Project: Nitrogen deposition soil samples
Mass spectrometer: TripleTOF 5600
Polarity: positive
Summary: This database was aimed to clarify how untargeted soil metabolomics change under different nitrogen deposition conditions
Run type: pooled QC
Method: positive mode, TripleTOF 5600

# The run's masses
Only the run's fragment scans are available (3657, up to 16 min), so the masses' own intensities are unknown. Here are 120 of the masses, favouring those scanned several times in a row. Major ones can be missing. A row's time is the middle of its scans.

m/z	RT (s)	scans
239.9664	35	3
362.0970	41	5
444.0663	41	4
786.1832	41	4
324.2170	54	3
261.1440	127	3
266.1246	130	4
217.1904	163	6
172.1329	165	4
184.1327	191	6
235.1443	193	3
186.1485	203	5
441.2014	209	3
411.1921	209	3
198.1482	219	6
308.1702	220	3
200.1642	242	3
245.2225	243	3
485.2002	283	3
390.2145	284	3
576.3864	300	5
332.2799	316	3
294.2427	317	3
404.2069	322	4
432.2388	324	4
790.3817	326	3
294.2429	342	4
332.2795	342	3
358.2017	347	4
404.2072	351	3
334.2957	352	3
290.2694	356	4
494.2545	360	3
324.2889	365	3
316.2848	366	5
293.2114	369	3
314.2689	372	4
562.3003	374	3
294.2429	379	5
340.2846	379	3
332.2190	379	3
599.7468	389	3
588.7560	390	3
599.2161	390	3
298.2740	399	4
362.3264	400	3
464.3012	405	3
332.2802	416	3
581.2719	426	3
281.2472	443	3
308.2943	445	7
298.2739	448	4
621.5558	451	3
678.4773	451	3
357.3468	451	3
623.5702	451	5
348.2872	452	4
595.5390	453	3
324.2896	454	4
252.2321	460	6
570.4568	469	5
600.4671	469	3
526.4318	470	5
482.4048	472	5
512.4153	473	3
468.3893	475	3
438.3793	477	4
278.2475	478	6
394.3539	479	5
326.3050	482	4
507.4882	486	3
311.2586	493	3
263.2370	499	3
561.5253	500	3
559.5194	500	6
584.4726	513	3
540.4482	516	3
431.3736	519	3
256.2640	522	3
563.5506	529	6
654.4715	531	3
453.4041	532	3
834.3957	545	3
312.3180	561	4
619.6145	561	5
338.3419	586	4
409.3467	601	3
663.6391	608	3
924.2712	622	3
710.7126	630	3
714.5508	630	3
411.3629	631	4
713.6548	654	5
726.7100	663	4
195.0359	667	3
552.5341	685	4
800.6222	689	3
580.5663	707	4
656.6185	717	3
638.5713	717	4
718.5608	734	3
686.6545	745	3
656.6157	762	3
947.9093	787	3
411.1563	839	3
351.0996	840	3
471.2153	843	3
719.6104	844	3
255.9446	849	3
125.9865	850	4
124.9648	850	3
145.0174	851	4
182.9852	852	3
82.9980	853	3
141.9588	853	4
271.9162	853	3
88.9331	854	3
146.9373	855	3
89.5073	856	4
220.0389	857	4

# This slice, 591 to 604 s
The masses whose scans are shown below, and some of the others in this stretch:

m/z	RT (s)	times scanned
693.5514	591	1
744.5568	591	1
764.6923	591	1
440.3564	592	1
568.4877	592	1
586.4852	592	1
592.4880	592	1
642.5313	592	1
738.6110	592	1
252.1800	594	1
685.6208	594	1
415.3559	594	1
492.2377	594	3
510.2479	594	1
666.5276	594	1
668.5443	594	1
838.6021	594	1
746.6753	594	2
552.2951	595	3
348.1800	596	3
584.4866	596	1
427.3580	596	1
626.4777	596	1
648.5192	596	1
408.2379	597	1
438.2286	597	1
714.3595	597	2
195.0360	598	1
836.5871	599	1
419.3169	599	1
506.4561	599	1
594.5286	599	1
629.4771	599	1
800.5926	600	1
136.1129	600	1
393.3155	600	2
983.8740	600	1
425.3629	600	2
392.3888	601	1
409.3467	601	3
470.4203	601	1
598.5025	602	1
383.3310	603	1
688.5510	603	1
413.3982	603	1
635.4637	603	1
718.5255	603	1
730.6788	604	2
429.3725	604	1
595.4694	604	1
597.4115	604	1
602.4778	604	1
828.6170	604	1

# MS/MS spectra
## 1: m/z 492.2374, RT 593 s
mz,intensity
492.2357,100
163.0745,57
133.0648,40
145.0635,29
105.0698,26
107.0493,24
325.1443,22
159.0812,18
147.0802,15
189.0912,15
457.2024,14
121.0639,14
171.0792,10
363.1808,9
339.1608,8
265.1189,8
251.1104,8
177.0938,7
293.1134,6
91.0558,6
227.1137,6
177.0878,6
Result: C29H34NO6+; most likely C29H30O6 as [M+NH4]+. No structure assigned.
Assigned peaks:
105.0698 C8H9+
107.0493 C7H7O+
121.0639 C8H9O+
133.0648 C9H9O+
147.0802 C10H11O+
159.0812 C11H11O+
163.0745 C10H11O2+
189.0912 C12H13O2+
325.1443 C20H21O4+
339.1608 C21H23O4+
363.1808 C20H27O6+
457.2024 C29H29O5+ (loss of H2O + NH3)
492.2357 precursor
Possible structures for C29H30O6 [M+NH4]+ (probability):
c1ccc(OCC2CO2)c(Cc2cccc(Cc3ccccc3OCC3CO3)c2OCC2CO2)c1 0.09
CC(c1ccc(OCC2CO2)cc1)(c1ccc(OCC2CO2)cc1)c1ccc(OCC2CO2)cc1 0.06
c1cc(OCC2CO2)ccc1Cc1ccc(Cc2ccc(OCC3CO3)cc2)c(OCC2CO2)c1 0.04
not listed 0.81

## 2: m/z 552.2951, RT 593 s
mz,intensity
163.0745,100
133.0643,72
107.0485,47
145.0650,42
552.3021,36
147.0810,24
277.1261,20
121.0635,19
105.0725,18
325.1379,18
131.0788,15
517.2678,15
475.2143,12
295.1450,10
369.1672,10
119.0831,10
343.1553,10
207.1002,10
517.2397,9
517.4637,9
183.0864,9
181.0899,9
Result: Tentative composition C32H42NO7+.
Assigned peaks:
107.0485 C7H7O+
133.0643 C9H9O+
145.0650 C10H9O+
147.0810 C10H11O+
163.0745 C10H11O2+
183.0864 C6H15O6+
207.1002 C12H15O3+
343.1553 C20H23O5+
475.2143 C29H31O6+
552.3021 precursor

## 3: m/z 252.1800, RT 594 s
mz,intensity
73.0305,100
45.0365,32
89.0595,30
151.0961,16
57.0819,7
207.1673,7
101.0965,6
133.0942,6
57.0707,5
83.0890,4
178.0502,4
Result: The ion is C11H26NO5+. This ion alone may not settle the call. Some main peaks are unassigned, so the spectrum may be mixed.

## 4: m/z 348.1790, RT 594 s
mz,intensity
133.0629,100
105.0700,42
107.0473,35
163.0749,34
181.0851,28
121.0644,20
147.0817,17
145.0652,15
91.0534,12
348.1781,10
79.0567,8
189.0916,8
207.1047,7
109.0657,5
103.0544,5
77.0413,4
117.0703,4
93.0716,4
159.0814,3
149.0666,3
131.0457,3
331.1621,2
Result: C19H26NO5+; most likely C19H22O5 as [M+NH4]+. No structure assigned.

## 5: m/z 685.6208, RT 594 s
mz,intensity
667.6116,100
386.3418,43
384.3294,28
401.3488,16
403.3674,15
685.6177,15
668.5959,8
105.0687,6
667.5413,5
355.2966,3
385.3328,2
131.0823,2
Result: C44H81N2O3+; most likely C44H80N2O3 as [M+H]+. No structure assigned. Likely class: Fatty Acyls.
Assigned peaks:
386.3418 C26H44NO+
403.3674 C26H47N2O+
667.6116 C44H79N2O2+ (loss of H2O)
668.5959 C44H78NO3+ (loss of NH3)
685.6177 precursor
Possible structures for C44H80N2O3 [M+H]+ (probability):
CCCCCCCCCCCCCCCCCC(=O)NCc1cccc(CNC(=O)CCCCCCCCCCC(O)CCCCCC)c1 0.16
CCCCCCCCCCCCCCCCCC(=O)NCc1cccc(CNC(=O)CCCCCCCCCCCCCCCCCO)c1 (in silico) 0.03
not listed 0.81

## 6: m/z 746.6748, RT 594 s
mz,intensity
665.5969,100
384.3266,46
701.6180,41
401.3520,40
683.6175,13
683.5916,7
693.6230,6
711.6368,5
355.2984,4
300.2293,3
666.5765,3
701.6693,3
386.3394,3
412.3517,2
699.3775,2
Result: Tentative composition C46H88N3O4+. This ion alone may not settle the call.
Assigned peaks:
384.3266 C26H42NO+
401.3520 C26H45N2O+
665.5969 C44H77N2O2+
683.6175 C45H81NO3+•
701.6180 C44H81N2O4+ (loss of C2H7N)
711.6368 C46H83N2O3+ (loss of H2O + NH3)

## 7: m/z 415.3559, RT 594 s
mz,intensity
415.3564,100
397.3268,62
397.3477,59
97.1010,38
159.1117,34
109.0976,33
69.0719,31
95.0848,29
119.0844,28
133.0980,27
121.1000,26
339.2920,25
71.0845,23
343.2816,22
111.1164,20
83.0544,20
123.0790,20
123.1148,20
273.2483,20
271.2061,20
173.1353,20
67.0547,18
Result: The ion is C28H47O2+.

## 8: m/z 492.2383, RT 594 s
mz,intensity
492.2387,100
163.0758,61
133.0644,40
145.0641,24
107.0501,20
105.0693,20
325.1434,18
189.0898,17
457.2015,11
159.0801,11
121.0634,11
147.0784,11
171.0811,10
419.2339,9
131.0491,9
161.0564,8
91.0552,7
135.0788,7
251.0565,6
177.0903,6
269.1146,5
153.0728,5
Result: C29H34NO6+; most likely C29H30O6 as [M+NH4]+. No structure assigned.
Assigned peaks:
91.0552 C7H7+
105.0693 C8H9+
107.0501 C7H7O+
131.0491 C9H7O+
133.0644 C9H9O+
145.0641 C10H9O+
159.0801 C11H11O+
163.0758 C10H11O2+
171.0811 C12H11O+
177.0903 C11H13O2+
189.0898 C12H13O2+
251.0565 C12H11O6+
325.1434 C20H21O4+
457.2015 C29H29O5+ (loss of H2O + NH3)
492.2387 precursor
Possible structures for C29H30O6 [M+NH4]+ (probability):
c1ccc(OCC2CO2)c(Cc2cccc(Cc3ccccc3OCC3CO3)c2OCC2CO2)c1 0.09
CC(c1ccc(OCC2CO2)cc1)(c1ccc(OCC2CO2)cc1)c1ccc(OCC2CO2)cc1 0.06
c1cc(OCC2CO2)ccc1Cc1ccc(Cc2ccc(OCC3CO3)cc2)c(OCC2CO2)c1 0.04
not listed 0.81

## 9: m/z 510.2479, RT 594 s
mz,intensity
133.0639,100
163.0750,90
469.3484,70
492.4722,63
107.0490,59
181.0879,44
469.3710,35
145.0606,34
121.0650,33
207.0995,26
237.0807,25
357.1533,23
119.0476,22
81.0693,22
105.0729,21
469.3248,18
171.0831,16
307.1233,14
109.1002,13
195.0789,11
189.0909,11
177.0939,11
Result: Tentative composition C29H36NO7+.

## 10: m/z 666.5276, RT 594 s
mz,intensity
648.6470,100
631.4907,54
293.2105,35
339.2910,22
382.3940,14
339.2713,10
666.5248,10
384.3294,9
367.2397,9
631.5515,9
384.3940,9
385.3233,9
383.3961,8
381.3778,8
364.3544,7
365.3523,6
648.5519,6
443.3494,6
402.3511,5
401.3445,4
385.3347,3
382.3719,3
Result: Tentative composition C39H72NO7+.

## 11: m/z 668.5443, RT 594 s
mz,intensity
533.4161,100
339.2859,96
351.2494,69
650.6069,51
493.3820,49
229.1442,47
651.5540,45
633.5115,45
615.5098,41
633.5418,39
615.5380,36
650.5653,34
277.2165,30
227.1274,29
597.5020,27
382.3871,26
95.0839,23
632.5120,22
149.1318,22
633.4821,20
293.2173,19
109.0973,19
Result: Unassigned.

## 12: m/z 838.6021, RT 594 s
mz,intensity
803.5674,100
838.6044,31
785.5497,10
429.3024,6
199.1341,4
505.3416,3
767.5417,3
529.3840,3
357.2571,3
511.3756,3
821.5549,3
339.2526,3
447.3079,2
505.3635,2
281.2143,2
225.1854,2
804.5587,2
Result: C47H84NO11+; most likely C47H80O11 as [M+NH4]+. No structure assigned.
Assigned peaks:
803.5674 C47H79O10+ (loss of H2O + NH3)
838.6044 precursor

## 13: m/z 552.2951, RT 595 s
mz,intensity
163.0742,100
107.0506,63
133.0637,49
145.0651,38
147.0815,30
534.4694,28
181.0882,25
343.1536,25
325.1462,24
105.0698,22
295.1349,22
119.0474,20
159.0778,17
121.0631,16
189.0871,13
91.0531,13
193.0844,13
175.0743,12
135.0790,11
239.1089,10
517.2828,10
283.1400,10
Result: By mass alone: 105.0698 C8H9+.

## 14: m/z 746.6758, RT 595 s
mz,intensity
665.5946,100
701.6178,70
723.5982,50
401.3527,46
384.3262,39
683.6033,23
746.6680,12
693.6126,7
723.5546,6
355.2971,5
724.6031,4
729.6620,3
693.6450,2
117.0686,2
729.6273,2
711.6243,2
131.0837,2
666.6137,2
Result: Tentative composition C46H88N3O4+. This ion alone may not settle the call.
Assigned peaks:
355.2971 C20H39N2O3+
384.3262 C26H42NO+
401.3527 C26H45N2O+
665.5946 C44H77N2O2+
701.6178 C44H81N2O4+ (loss of C2H7N)

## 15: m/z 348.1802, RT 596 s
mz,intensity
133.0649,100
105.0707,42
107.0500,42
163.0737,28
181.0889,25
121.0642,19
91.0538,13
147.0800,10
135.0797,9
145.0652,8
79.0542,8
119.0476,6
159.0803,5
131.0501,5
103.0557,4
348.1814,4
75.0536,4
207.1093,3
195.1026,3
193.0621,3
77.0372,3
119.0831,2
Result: The ion is C19H26NO5+.
Assigned peaks:
79.0542 C6H7+
91.0538 C7H7+
105.0707 C8H9+
107.0500 C7H7O+
121.0642 C8H9O+
131.0501 C9H7O+
133.0649 C9H9O+
135.0797 C9H11O+
145.0652 C10H9O+
147.0800 C10H11O+
159.0803 C11H11O+
181.0889 C13H11N+•
348.1814 precursor

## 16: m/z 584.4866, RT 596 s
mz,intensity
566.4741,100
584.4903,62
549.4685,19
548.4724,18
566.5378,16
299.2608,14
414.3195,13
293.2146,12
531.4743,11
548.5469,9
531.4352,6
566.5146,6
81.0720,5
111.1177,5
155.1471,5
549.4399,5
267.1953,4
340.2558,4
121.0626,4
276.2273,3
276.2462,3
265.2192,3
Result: Mass differences fit H2O to 566.4741. By mass alone: 111.1177 C8H15+.

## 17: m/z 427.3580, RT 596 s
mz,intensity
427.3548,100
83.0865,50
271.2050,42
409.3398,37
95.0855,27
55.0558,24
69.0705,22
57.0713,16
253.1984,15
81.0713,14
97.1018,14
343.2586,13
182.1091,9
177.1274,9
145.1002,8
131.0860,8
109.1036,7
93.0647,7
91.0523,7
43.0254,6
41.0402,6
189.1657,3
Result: Tentative composition C29H47O2+.
Assigned peaks:
69.0705 C5H9+
83.0865 C6H11+
95.0855 C7H11+
97.1018 C7H13+
131.0860 C10H11+
145.1002 C11H13+
177.1274 C12H17O+
182.1091 C14H14+•
271.2050 C19H27O+
427.3548 precursor

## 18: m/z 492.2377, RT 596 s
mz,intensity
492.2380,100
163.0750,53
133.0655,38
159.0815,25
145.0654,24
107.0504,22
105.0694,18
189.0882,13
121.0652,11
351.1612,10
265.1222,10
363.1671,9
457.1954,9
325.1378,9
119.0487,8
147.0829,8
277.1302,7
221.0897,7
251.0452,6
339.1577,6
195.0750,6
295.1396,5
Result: C29H34NO6+; most likely C29H30O6 as [M+NH4]+. No structure assigned.
Assigned peaks:
105.0694 C8H9+
119.0487 C8H7O+
121.0652 C8H9O+
133.0655 C9H9O+
145.0654 C10H9O+
159.0815 C11H11O+
163.0750 C10H11O2+
265.1222 C18H17O2+
277.1302 C15H19NO4+•
295.1396 C15H21NO5+•
339.1577 C21H23O4+
351.1612 C22H23O4+
363.1671 C19H25NO6+•
492.2380 precursor
Possible structures for C29H30O6 [M+NH4]+ (probability):
c1ccc(OCC2CO2)c(Cc2cccc(Cc3ccccc3OCC3CO3)c2OCC2CO2)c1 0.09
CC(c1ccc(OCC2CO2)cc1)(c1ccc(OCC2CO2)cc1)c1ccc(OCC2CO2)cc1 0.06
c1cc(OCC2CO2)ccc1Cc1ccc(Cc2ccc(OCC3CO3)cc2)c(OCC2CO2)c1 0.04
not listed 0.81

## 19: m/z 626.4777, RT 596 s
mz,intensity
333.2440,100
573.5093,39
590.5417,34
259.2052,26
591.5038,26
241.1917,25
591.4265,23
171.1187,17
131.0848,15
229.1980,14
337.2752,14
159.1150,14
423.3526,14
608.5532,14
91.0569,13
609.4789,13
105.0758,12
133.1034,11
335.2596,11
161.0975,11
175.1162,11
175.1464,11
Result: Tentative composition C39H64NO5+.

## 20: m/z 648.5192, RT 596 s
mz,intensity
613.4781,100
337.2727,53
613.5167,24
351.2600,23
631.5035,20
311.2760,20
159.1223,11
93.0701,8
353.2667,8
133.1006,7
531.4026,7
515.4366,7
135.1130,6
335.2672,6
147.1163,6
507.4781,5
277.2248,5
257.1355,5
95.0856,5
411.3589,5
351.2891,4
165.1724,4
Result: Tentative composition C39H70NO6+.

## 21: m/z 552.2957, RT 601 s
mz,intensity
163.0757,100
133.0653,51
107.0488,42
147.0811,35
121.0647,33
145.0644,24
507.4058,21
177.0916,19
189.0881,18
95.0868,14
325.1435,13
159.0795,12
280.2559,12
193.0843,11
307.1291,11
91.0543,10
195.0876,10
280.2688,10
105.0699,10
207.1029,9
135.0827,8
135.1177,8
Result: By mass alone: 135.1177 C10H15+, 105.0699 C8H9+, 91.0543 C7H7+.

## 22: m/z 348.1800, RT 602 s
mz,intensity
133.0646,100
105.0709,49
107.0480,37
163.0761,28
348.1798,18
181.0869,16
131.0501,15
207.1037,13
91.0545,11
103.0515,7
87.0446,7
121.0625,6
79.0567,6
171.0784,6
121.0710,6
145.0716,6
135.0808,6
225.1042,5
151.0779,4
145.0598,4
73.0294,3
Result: C19H26NO5+; most likely C19H22O5 as [M+NH4]+. No structure assigned.
Assigned peaks:
87.0446 C4H7O2+
91.0545 C7H7+
105.0709 C8H9+
131.0501 C9H7O+
133.0646 C9H9O+
135.0808 C9H11O+
163.0761 C10H11O2+
181.0869 C10H13O3+
348.1798 precursor
Possible structures for C19H22O5 [M+NH4]+ (probability):
OCC(O)COc1ccc(Cc2ccc(OCC3CO3)cc2)cc1 0.18
OCC(O)COc1ccccc1Cc1ccccc1OCC1CO1 0.06
OCC(O)COc1ccccc1Cc1ccc(OCC2CO2)cc1 0.05
not listed 0.71

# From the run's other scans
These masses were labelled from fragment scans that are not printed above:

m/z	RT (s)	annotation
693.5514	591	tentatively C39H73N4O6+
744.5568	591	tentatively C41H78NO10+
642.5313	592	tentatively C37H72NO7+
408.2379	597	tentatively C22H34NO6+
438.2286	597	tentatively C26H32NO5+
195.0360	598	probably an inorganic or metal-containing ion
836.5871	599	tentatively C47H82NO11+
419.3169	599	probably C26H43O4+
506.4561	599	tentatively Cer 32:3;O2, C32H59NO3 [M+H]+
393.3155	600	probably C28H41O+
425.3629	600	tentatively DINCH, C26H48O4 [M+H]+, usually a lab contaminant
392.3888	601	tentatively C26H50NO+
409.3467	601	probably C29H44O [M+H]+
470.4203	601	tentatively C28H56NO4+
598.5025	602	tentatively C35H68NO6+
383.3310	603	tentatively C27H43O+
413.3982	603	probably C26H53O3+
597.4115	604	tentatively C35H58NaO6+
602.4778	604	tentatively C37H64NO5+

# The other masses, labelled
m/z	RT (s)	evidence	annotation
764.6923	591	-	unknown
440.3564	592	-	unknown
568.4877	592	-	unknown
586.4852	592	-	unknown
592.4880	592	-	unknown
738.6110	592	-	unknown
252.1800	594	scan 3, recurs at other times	probably C11H26NO5+ (the spectrum may be mixed) (perhaps background, or a peak's tail)
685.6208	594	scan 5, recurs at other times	probably C44H80N2O3 [M+H]+ (perhaps background, or a peak's tail)
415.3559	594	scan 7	probably C28H47O2+
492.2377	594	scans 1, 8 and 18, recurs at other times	probably C29H30O6 [M+NH4]+ (perhaps background, or a peak's tail)
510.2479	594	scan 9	tentatively C29H36NO7+
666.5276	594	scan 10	tentatively C39H72NO7+
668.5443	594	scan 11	unknown
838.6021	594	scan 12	probably C47H80O11 [M+NH4]+
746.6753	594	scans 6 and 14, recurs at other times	tentatively C46H88N3O4+ (perhaps background, or a peak's tail)
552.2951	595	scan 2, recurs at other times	tentatively C32H42NO7+ (perhaps background, or a peak's tail)
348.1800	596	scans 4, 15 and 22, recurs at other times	probably C19H22O5 [M+NH4]+ (perhaps background, or a peak's tail)
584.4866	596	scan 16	unknown
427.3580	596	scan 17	tentatively C29H47O2+
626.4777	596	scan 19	tentatively C39H64NO5+
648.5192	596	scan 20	tentatively C39H70NO6+
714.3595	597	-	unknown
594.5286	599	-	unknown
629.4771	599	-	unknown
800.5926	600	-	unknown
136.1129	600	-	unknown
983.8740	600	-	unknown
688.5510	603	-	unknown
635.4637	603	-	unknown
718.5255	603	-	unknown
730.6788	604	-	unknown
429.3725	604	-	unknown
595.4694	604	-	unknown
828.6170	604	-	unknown